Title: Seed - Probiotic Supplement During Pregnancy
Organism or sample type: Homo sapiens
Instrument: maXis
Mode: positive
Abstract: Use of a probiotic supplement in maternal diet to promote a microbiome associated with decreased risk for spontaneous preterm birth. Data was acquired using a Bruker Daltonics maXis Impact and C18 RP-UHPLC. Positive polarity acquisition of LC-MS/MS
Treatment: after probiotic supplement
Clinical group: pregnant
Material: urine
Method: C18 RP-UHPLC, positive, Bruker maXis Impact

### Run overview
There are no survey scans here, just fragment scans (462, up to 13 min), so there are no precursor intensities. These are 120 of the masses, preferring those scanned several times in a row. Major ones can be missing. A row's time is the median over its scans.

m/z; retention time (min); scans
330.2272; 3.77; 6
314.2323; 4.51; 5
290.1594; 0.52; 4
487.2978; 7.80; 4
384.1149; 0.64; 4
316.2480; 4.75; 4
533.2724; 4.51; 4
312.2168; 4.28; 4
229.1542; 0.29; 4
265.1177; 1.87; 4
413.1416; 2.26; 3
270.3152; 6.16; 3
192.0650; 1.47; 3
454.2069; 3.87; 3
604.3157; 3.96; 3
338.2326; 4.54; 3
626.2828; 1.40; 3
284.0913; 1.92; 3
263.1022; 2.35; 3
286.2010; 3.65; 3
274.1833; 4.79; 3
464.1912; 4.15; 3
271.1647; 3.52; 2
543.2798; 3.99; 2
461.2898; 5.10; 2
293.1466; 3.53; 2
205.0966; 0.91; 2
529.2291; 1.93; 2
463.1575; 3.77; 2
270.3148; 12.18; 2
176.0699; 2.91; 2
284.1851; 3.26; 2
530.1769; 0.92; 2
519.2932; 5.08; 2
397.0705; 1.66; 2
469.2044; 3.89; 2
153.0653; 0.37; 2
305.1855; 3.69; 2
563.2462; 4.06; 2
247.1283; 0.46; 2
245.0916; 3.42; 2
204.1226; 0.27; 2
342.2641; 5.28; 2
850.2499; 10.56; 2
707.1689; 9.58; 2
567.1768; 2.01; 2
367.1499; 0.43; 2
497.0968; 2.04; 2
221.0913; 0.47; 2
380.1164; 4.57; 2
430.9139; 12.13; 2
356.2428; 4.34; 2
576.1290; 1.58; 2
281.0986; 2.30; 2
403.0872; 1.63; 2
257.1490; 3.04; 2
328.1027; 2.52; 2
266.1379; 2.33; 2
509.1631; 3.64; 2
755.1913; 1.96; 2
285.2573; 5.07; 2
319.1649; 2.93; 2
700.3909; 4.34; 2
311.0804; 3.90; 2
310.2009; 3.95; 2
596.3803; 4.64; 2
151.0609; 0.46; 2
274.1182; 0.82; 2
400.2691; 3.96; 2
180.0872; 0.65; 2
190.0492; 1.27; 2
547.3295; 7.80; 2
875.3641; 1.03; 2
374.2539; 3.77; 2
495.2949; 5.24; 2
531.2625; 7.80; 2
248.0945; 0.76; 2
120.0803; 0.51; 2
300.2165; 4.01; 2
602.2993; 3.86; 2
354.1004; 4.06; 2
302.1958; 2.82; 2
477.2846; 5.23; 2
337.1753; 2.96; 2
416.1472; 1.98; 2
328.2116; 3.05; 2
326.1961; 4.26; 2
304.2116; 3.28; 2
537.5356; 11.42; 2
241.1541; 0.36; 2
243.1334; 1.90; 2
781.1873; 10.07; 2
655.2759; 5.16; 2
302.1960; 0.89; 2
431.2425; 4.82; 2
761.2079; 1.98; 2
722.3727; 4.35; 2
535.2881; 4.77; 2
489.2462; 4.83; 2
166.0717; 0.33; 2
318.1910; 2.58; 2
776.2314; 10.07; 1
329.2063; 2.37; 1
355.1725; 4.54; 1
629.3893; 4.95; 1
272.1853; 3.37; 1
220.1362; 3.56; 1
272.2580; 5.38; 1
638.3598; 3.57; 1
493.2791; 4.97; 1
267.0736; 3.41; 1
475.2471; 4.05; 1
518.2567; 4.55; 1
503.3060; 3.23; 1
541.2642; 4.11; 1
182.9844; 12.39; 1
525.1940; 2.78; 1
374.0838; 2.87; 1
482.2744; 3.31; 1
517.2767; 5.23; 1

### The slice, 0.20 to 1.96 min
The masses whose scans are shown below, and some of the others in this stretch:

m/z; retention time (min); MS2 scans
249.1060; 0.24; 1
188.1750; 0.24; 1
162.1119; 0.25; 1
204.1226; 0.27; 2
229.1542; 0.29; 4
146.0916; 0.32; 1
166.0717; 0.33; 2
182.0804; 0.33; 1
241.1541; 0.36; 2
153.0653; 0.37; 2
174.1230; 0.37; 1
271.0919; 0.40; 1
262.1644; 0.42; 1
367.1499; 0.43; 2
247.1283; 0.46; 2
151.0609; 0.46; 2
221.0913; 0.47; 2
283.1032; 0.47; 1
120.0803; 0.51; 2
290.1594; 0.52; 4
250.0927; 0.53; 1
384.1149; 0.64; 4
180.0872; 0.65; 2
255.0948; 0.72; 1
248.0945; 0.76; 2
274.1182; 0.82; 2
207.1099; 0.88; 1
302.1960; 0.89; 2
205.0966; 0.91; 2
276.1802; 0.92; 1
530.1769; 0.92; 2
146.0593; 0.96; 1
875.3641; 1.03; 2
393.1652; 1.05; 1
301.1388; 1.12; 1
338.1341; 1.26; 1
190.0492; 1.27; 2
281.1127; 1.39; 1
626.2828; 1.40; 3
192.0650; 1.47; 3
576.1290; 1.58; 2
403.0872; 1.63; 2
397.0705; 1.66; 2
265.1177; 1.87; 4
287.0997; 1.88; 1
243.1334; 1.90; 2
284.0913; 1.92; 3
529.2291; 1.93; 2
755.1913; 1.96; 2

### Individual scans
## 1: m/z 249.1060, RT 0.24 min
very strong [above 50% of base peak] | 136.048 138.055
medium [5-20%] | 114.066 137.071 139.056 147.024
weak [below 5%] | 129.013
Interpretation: Ion formula C8H14N6NaO2+; adduct and structure open. Another ion of the same compound would help confirm this. (p = 0.96).
Peak assignments: m/z 114.066 C4H8N3O+; m/z 136.048 C4H7N3NaO+

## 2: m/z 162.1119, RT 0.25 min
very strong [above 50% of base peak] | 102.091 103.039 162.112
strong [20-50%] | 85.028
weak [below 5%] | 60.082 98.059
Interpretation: Ion formula C7H16NO3+; adduct and structure open. (p = 1.00).
Peak assignments: m/z 60.082 C3H10N+; m/z 85.028 C4H5O2+; m/z 98.059 C5H8NO+; m/z 102.091 C5H12NO+; m/z 103.039 C4H7O3+; m/z 162.112 C7H16NO3+ (precursor)

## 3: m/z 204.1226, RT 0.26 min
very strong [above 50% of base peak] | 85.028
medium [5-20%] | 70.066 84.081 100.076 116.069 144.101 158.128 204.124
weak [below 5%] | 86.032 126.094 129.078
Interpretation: Formula C9H18NO4, ion [M]+. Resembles Acetylcarnitine (CC(=O)OC(CC(=O)O)C[N+](C)(C)C) but not peak for peak; possibly an isomer. Shorthand CAR 2:0. Belongs to Lipids and lipid-like molecules / Fatty Acyls.
Peak assignments: m/z 84.081 C5H10N+; m/z 85.028 C4H5O2+; m/z 144.101 C7H14NO2+; m/z 204.124 C9H18NO4+ (precursor)

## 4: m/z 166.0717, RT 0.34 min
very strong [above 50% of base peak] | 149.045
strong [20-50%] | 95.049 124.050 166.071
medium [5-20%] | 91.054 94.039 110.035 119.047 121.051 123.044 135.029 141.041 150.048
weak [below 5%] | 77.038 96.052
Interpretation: Ion C6H8N5O+, likely [M+H]+ of C6H7N5O; structure open. (p = 0.99). Class: Imidazopyrimidines.
Peak assignments: m/z 94.039 C4H4N3+; m/z 110.035 C4H4N3O+; m/z 121.051 C5H5N4+; m/z 124.050 C5H6N3O+; m/z 135.029 C5H3N4O+; m/z 149.045 C6H5N4O+; m/z 166.071 C6H8N5O+ (precursor)
Structure candidates for C6H7N5O [M+H]+, most likely first: 7-MeG, Cn1cnc2nc(N)nc(O)c21 (0.35); 1-Methylguanine, Cn1c(N)nc2nc[nH]c2c1=O (0.05); none of these (0.60)

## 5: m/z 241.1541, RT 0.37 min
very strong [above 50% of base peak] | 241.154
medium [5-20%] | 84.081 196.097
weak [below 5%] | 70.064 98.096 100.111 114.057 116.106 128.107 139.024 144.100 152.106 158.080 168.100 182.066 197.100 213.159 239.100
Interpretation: Ion formula C12H21N2O3+; adduct and structure open. (p = 0.95).
Peak assignments: m/z 70.064 C4H8N+; m/z 84.081 C5H10N+; m/z 98.096 C6H12N+; m/z 100.111 C6H14N+; m/z 116.106 C6H14NO+; m/z 128.107 C7H14NO+; m/z 144.100 C7H14NO2+; m/z 152.106 C9H14NO+; m/z 158.080 C7H12NO3+; m/z 168.100 C9H14NO2+; m/z 196.097 C10H14NO3+; m/z 213.159 C11H21N2O2+; m/z 241.154 C12H21N2O3+ (precursor)

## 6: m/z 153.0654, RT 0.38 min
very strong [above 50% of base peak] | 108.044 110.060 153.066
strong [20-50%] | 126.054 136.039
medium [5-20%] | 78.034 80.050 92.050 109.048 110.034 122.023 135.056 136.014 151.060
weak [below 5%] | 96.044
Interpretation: [M+H]+ of C7H8N2O2: N1-Methyl-2-pyridone-5-carboxamide, Cn1cc(C(N)=O)ccc1=O. (p = 0.97). Class: Pyridines and derivatives.
Peak assignments: m/z 78.034 C5H4N+; m/z 80.050 C5H6N+; m/z 92.050 C6H6N+; m/z 96.044 C5H6NO+; m/z 108.044 C6H6NO+; m/z 110.060 C6H8NO+; m/z 122.023 C6H4NO2+; m/z 126.054 C6H8NO2+; m/z 136.039 C7H6NO2+
Structure candidates for C7H8N2O2 [M+H]+, most likely first: N1-Methyl-2-pyridone-5-carboxamide, Cn1cc(C(N)=O)ccc1=O (0.97); none of these (0.03)

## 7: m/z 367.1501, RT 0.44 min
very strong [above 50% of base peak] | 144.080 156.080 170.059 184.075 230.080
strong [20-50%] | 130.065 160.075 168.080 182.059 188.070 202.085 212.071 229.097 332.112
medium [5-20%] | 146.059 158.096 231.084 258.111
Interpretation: Level 3: C17H22N2O7 | [M+H]+ | 1-beta-D-Glucopyranosyl-L-tryptophan or isomer | C1(O)C(CO)OC(n2cc(CC(N)C(=O)O)c3ccccc32)C(O)C1O. Belongs to Nucleosides, nucleotides, and analogues / Nucleoside and nucleotide analogues.
Peak assignments: m/z 130.065 C9H8N+; m/z 144.080 C10H10N+; m/z 146.059 C9H8NO+; m/z 156.080 C11H10N+; m/z 158.096 C11H12N+; m/z 160.075 C10H10NO+; m/z 168.080 C12H10N+; m/z 170.059 C11H8NO+; m/z 182.059 C12H8NO+; m/z 184.075 C12H10NO+; m/z 188.070 C11H10NO2+; m/z 202.085 C12H12NO2+; m/z 229.097 C13H13N2O2+; m/z 230.080 C13H12NO3+; m/z 258.111 C15H16NO3+; m/z 332.112 C17H18NO6+

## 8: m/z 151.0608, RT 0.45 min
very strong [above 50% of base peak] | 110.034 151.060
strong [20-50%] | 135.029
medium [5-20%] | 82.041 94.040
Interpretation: Ion formula C6H7N4O+; adduct and structure open. (p = 1.00). Class: Imidazopyrimidines.
Peak assignments: m/z 94.040 C4H4N3+; m/z 110.034 C4H4N3O+; m/z 135.029 C5H3N4O+; m/z 151.060 C6H7N4O+ (precursor)

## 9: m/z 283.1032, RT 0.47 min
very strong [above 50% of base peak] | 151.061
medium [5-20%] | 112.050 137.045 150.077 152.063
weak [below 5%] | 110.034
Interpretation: Ion C11H15N4O5+, likely [M+H]+ of C11H14N4O5; structure open. (p = 0.97).
Peak assignments: m/z 110.034 C4H4N3O+; m/z 112.050 C4H6N3O+; m/z 137.045 C5H5N4O+; m/z 151.061 C6H7N4O+
Structure candidates for C11H14N4O5 [M+H]+, most likely first: 6-O-methylinosine, COc1ncnc2c1ncn2C1OC(CO)C(O)C1O (0.10); 1-Methylinosine, Cn1cnc2c(ncn2C2OC(CO)C(O)C2O)c1=O (0.09); none of these (0.81)

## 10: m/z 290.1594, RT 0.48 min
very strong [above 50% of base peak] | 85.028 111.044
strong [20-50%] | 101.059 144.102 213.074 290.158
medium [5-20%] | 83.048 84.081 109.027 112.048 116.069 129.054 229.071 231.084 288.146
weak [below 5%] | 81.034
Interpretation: [M+H]+ of CAR 6:1;O2, C13H23NO6 (rule-based lipid annotation). Only the carbons, unsaturation and extra oxygens of the chain are known.
Peak assignments: m/z 81.034 C5H5O+; m/z 83.048 C5H7O+; m/z 84.081 C5H10N+; m/z 85.028 C4H5O2+; m/z 101.059 C5H9O2+; m/z 109.027 C6H5O2+; m/z 111.044 C6H7O2+; m/z 116.069 C5H10NO2+; m/z 129.054 C6H9O3+; m/z 144.102 C7H14NO2+; m/z 213.074 C10H13O5+; m/z 231.084 C10H15O6+; m/z 290.158 C13H24NO6+ (precursor)

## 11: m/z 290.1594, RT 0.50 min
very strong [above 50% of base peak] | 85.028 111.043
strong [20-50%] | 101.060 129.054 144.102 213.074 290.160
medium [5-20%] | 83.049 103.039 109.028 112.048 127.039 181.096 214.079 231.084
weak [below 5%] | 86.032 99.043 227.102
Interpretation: Fragments are those of a acylcarnitine. Mass fits CAR 6:1;O2, C13H23NO6, as [M+H]+.
Peak assignments: m/z 83.049 C5H7O+; m/z 85.028 C4H5O2+; m/z 99.043 C5H7O2+; m/z 101.060 C5H9O2+; m/z 103.039 C4H7O3+; m/z 109.028 C6H5O2+; m/z 111.043 C6H7O2+; m/z 127.039 C6H7O3+; m/z 129.054 C6H9O3+; m/z 144.102 C7H14NO2+; m/z 213.074 C10H13O5+; m/z 231.084 C10H15O6+; m/z 290.160 C13H24NO6+ (precursor)

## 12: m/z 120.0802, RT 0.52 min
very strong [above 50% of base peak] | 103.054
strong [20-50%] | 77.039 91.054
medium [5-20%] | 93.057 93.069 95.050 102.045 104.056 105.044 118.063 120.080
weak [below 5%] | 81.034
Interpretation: Ion formula C8H10N+; adduct and structure open. (p = 1.00).
Peak assignments: m/z 77.039 C6H5+; m/z 91.054 C7H7+; m/z 93.069 C7H9+; m/z 103.054 C8H7+; m/z 120.080 C8H10N+ (precursor)

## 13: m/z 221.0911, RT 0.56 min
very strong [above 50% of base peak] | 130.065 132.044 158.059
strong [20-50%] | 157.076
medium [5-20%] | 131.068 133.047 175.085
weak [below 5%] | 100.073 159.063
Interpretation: Ion C11H13N2O3+, likely [M+H]+ of C11H12N2O3; structure open. (p = 0.98). Class: Indoles and derivatives.
Peak assignments: m/z 130.065 C9H8N+; m/z 132.044 C8H6NO+; m/z 157.076 C10H9N2+; m/z 158.059 C10H8NO+; m/z 175.085 C10H11N2O+
Structure candidates for C11H12N2O3 [M+H]+, most likely first: Oxindolylalanine, NC(CC1C(=O)Nc2ccccc21)C(=O)O (0.39); 2-amino-3-(3-hydroxyindol-3-yl)propanoic acid, NC(CC1(O)C=Nc2ccccc21)C(=O)O (0.05); 2-(3-amino-2-oxo-3,4-dihydro-1H-quinolin-4-yl)acetic acid, NC1C(=O)Nc2ccccc2C1CC(=O)O (0.04); NC1CC2(O)C(O)c3ccccc3N2C1=O (in silico) (0.03); none of these (0.49)

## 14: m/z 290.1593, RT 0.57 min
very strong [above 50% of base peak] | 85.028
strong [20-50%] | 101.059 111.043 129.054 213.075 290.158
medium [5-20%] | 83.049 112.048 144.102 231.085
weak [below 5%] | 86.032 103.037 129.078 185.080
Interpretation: Lipid CAR 6:1;O2 (C13H23NO6, [M+H]+), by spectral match. Only the carbons, unsaturation and extra oxygens of the chain are known.
Peak assignments: m/z 83.049 C5H7O+; m/z 85.028 C4H5O2+; m/z 101.059 C5H9O2+; m/z 103.037 C4H7O3+; m/z 111.043 C6H7O2+; m/z 129.054 C6H9O3+; m/z 144.102 C7H14NO2+; m/z 213.075 C10H13O5+; m/z 231.085 C10H15O6+; m/z 290.158 C13H24NO6+ (precursor)

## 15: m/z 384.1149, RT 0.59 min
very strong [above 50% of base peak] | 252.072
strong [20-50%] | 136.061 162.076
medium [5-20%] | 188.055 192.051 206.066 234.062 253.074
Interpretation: [M+H]+ of S-N6-succinyladenosine (C14H17N5O8); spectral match. O=C(O)CC(Nc1ncnc2c1ncn2C1OC(CO)C(O)C1O)C(=O)O. Class: Purine nucleosides.
Peak assignments: m/z 252.072 C9H10N5O4+

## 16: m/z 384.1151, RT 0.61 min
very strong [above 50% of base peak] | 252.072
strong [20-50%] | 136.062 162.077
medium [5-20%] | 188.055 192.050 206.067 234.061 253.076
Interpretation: Neutral formula C14H17N5O8 ([M+H]+); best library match S-N6-succinyladenosine, SMILES O1C(CO)C(O)C(O)C1n1cnc2c(NC(CC(=O)O)C(=O)O)ncnc21. Isomers are not excluded.
Peak assignments: m/z 136.062 C5H6N5+ protonated adenine; m/z 162.077 C7H8N5+; m/z 252.072 C9H10N5O4+

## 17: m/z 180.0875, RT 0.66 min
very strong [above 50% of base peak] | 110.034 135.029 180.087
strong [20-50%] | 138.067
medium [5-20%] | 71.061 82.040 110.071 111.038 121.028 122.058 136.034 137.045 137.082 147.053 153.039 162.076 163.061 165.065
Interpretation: Ion C7H10N5O+, likely [M+H]+ of C7H9N5O; structure open. (p = 1.00). Class: Imidazopyrimidines.
Peak assignments: m/z 71.061 C3H7N2+; m/z 82.040 C3H4N3+; m/z 110.034 C4H4N3O+; m/z 110.071 C5H8N3+; m/z 135.029 C5H3N4O+; m/z 137.045 C5H5N4O+; m/z 137.082 C6H9N4+; m/z 162.076 C7H8N5+; m/z 163.061 C7H7N4O+; m/z 180.087 C7H10N5O+ (precursor)
Structure candidates for C7H9N5O [M+H]+, most likely first: CN(C)c1nc2nc[nH]c2c(=O)[nH]1 (0.32); none of these (0.68)

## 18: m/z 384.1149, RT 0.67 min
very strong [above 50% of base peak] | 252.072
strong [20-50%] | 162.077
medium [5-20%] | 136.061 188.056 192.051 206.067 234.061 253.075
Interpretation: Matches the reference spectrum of S-N6-succinyladenosine. Formula C14H17N5O8, ion [M+H]+, structure n1(C2OC(CO)C(O)C2O)cnc2c(NC(CC(=O)O)C(=O)O)ncnc21. Belongs to Nucleosides, nucleotides, and analogues / Purine nucleosides.
Peak assignments: m/z 136.061 C5H6N5+ protonated adenine; m/z 162.077 C7H8N5+; m/z 206.067 C8H8N5O2+; m/z 252.072 C9H10N5O4+

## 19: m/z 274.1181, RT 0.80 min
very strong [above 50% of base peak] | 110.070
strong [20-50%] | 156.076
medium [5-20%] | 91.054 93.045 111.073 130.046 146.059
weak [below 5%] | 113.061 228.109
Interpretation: Ion C14H16N3O3+, likely [M+H]+ of C14H15N3O3; structure open. (p = 0.98). Class: Carboxylic acids and derivatives.
Peak assignments: m/z 91.054 C7H7+; m/z 93.045 C5H5N2+; m/z 110.070 C5H8N3+; m/z 113.061 C6H9O2+; m/z 146.059 C9H8NO+; m/z 156.076 C6H10N3O2+
Structure candidates for C14H15N3O3 [M+H]+, most likely first: O=C(Cc1ccccc1)NC(Cc1cnc[nH]1)C(=O)O (0.50); none of these (0.50)

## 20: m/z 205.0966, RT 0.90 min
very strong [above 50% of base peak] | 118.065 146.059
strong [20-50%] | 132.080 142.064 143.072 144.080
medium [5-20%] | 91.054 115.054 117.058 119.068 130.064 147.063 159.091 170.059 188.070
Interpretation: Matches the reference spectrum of Tryptophan. Formula C11H12N2O2, ion [M+H]+, structure c1cccc2[nH]cc(CC(N)C(=O)O)c12. Compound class: Indoles and derivatives.
Peak assignments: m/z 91.054 C7H7+; m/z 115.054 C9H7+; m/z 118.065 C8H8N+; m/z 130.064 C9H8N+ indolylmethyl (quinolinium); m/z 132.080 C9H10N+; m/z 142.064 C10H8N+; m/z 144.080 C10H10N+; m/z 146.059 C9H8NO+; m/z 159.091 C10H11N2+ tryptophan immonium; m/z 170.059 C11H8NO+; m/z 188.070 C11H10NO2+

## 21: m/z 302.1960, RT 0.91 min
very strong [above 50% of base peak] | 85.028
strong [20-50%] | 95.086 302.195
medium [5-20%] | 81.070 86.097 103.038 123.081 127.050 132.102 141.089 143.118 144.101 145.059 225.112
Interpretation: [M+H]+ of CAR 8:1;O, C15H27NO5 (rule-based lipid annotation).
Peak assignments: m/z 81.070 C6H9+; m/z 85.028 C4H5O2+; m/z 86.097 C5H12N+; m/z 95.086 C7H11+; m/z 103.038 C4H7O3+; m/z 123.081 C8H11O+; m/z 132.102 C6H14NO2+; m/z 144.101 C7H14NO2+; m/z 225.112 C12H17O4+; m/z 302.195 C15H28NO5+ (precursor)

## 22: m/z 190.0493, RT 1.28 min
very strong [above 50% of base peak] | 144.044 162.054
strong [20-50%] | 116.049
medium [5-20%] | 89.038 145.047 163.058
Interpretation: Neutral formula C10H7NO3 ([M+H]+); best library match Kynurenic acid, SMILES O=C(O)c1cc(=O)c2ccccc2[nH]1. Ambiguous: 1-oxo-1,2-dihydroisoquinoline-3-carboxylic acid (O=C(O)c1cc2ccccc2c(=O)[nH]1) fits too. Belongs to Organoheterocyclic compounds / Quinolines and derivatives.
Peak assignments: m/z 89.038 C7H5+; m/z 116.049 C8H6N+; m/z 144.044 C9H6NO+; m/z 162.054 C9H8NO2+

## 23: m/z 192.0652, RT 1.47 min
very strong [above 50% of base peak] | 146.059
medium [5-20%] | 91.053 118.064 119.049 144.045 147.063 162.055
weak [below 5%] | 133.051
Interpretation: Ion C10H10NO3+, likely [M+H]+ of C10H9NO3; structure open. (p = 0.99).
Peak assignments: m/z 91.053 C7H7+; m/z 118.064 C8H8N+; m/z 119.049 C8H7O+; m/z 144.045 C9H6NO+; m/z 146.059 C9H8NO+; m/z 162.055 C9H8NO2+

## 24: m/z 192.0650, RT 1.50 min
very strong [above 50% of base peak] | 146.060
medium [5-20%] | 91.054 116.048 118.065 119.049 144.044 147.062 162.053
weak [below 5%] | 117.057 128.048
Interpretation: Level 2: 5-hydroxyindole-3-acetic acid | C10H9NO3 | [M+H]+ | O=C(O)Cc1c[nH]c2ccc(O)cc12 Stereochemistry is not determined. (Organoheterocyclic compounds > Indoles and derivatives).
Peak assignments: m/z 91.054 C7H7+; m/z 118.065 C8H8N+; m/z 119.049 C8H7O+; m/z 146.060 C9H8NO+

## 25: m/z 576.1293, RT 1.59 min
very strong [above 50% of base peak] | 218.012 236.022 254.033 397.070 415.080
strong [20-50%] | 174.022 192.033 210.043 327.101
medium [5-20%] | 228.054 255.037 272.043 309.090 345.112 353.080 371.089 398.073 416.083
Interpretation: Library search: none. Candidate ion formulas, none certain: C30H26NO9S+, score 0.10.

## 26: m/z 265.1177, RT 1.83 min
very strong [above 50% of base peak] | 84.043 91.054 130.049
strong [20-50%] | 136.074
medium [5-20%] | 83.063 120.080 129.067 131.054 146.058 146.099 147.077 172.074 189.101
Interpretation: Putatively Phenylacetylglutamine (C13H16N2O4, [M+H]+): c1cccc(CC(=O)NC(CCC(N)=O)C(=O)O)c1 A positional isomer or stereoisomer could give the same spectrum.
Peak assignments: m/z 84.043 C4H6NO+; m/z 91.054 C7H7+ benzyl/tropylium; m/z 130.049 C5H8NO3+; m/z 147.077 C5H11N2O3+

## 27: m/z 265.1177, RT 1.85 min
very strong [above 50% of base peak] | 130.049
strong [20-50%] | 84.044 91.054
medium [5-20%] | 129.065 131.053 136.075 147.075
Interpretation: Level 2: Phenylacetylglutamine | C13H16N2O4 | [M+H]+ | NC(=O)CCC(NC(=O)Cc1ccccc1)C(=O)O. Class: Organic acids and derivatives / Carboxylic acids and derivatives.
Peak assignments: m/z 84.044 C4H6NO+; m/z 91.054 C7H7+ benzyl/tropylium; m/z 129.065 C5H9N2O2+; m/z 130.049 C5H8NO3+; m/z 136.075 C8H10NO+; m/z 147.075 C5H11N2O3+

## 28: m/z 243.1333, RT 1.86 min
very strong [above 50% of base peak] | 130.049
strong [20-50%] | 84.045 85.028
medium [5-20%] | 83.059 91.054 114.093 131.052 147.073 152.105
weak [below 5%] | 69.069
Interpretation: Ion C11H19N2O4+, likely [M+H]+ of C11H18N2O4; structure open. (p = 0.98). Class: Carboxylic acids and derivatives.
Peak assignments: m/z 69.069 C5H9+; m/z 83.059 C4H7N2+; m/z 84.045 C4H6NO+; m/z 85.028 C4H5O2+; m/z 91.054 C7H7+; m/z 130.049 C5H8NO3+; m/z 152.105 C9H14NO+
Structure candidates for C11H18N2O4 [M+H]+, most likely first: 5-amino-2-(hex-2-enoylamino)-5-oxopentanoic acid, CCCC=CC(=O)NC(CCC(N)=O)C(=O)O (in silico) (0.19); none of these (0.81)

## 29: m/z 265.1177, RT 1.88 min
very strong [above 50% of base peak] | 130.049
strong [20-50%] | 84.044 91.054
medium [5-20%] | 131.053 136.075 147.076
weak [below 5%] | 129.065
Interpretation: C13H16N2O4, seen as [M+H]+. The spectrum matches Phenylacetylglutamine, C(N)(=O)CCC(NC(=O)Cc1ccccc1)C(=O)O (MSI level 2). Regioisomers cannot be ruled out by MS2.
Peak assignments: m/z 84.044 C4H6NO+; m/z 91.054 C7H7+ benzyl/tropylium; m/z 129.065 C5H9N2O2+; m/z 130.049 C5H8NO3+; m/z 136.075 C8H10NO+; m/z 147.076 C5H11N2O3+

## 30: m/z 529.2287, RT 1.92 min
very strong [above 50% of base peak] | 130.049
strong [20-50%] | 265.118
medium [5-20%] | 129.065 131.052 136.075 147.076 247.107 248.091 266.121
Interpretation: Comes out with scan 26, and the two masses fit one molecule, C13H16N2O4, as [M+H]+ there and [2M+H]+ here. So this ion is probably C26H33N4O8+.
Peak assignments: m/z 129.065 C5H9N2O2+; m/z 130.049 C5H8NO3+; m/z 136.075 C8H10NO+; m/z 147.076 C5H11N2O3+; m/z 247.107 C13H15N2O3+; m/z 248.091 C13H14NO4+; m/z 265.118 C13H17N2O4+

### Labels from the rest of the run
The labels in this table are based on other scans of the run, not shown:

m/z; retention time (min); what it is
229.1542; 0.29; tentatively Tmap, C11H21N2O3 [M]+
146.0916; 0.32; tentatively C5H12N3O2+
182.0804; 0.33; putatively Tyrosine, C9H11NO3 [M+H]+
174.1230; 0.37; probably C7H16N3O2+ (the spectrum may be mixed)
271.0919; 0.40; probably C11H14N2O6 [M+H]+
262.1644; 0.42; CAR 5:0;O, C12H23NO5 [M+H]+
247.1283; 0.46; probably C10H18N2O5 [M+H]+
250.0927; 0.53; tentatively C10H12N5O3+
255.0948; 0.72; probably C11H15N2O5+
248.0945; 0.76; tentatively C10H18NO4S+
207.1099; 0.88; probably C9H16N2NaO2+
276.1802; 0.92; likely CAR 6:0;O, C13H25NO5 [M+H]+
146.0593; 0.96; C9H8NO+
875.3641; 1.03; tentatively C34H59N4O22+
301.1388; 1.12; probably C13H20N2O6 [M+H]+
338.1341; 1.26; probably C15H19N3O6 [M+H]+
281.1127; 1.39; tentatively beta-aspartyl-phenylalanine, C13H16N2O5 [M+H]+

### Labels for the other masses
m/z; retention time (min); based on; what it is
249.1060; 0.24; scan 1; probably C8H14N6NaO2+
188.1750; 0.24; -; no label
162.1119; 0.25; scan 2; C7H16NO3+
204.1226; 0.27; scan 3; tentatively Acetylcarnitine or an isomer, C9H18NO4 [M]+
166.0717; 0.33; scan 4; probably C6H7N5O [M+H]+
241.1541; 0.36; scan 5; C12H21N2O3+
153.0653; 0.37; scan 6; N1-Methyl-2-pyridone-5-carboxamide, C7H8N2O2 [M+H]+
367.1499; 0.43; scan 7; tentatively 1-beta-D-Glucopyranosyl-L-tryptophan or an isomer, C17H22N2O7 [M+H]+
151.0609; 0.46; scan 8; C6H7N4O+
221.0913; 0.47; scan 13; probably C11H12N2O3 [M+H]+
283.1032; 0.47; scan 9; probably C11H14N4O5 [M+H]+
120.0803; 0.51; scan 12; C8H10N+
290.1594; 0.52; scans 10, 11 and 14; CAR 6:1;O2, C13H23NO6 [M+H]+
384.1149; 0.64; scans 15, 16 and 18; putatively S-N6-succinyladenosine, C14H17N5O8 [M+H]+
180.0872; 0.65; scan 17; probably C7H9N5O [M+H]+
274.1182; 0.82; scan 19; probably C14H15N3O3 [M+H]+
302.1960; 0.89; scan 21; CAR 8:1;O, C15H27NO5 [M+H]+
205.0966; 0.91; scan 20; putatively Tryptophan, C11H12N2O2 [M+H]+
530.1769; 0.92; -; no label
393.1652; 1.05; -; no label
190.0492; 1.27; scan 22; putatively Kynurenic acid or an isomer, C10H7NO3 [M+H]+
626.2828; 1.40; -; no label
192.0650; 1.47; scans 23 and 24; putatively 5-hydroxyindole-3-acetic acid, C10H9NO3 [M+H]+
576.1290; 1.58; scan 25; no label
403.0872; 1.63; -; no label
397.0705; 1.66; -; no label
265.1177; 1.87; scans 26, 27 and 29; putatively Phenylacetylglutamine, C13H16N2O4 [M+H]+
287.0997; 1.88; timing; probably [M+Na]+ of the molecule that gives 265.1177 (putatively Phenylacetylglutamine)
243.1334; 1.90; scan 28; probably C11H18N2O4 [M+H]+
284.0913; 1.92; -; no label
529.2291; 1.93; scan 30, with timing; probably [2M+H]+ of the molecule that gives 265.1177 (putatively Phenylacetylglutamine)
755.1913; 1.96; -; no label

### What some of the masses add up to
- At 1.87 min, 3 masses probably come from one molecule, putatively Phenylacetylglutamine (C13H16N2O4): 265.1177 [M+H]+, 287.0997 [M+Na]+ and 529.2291 [2M+H]+.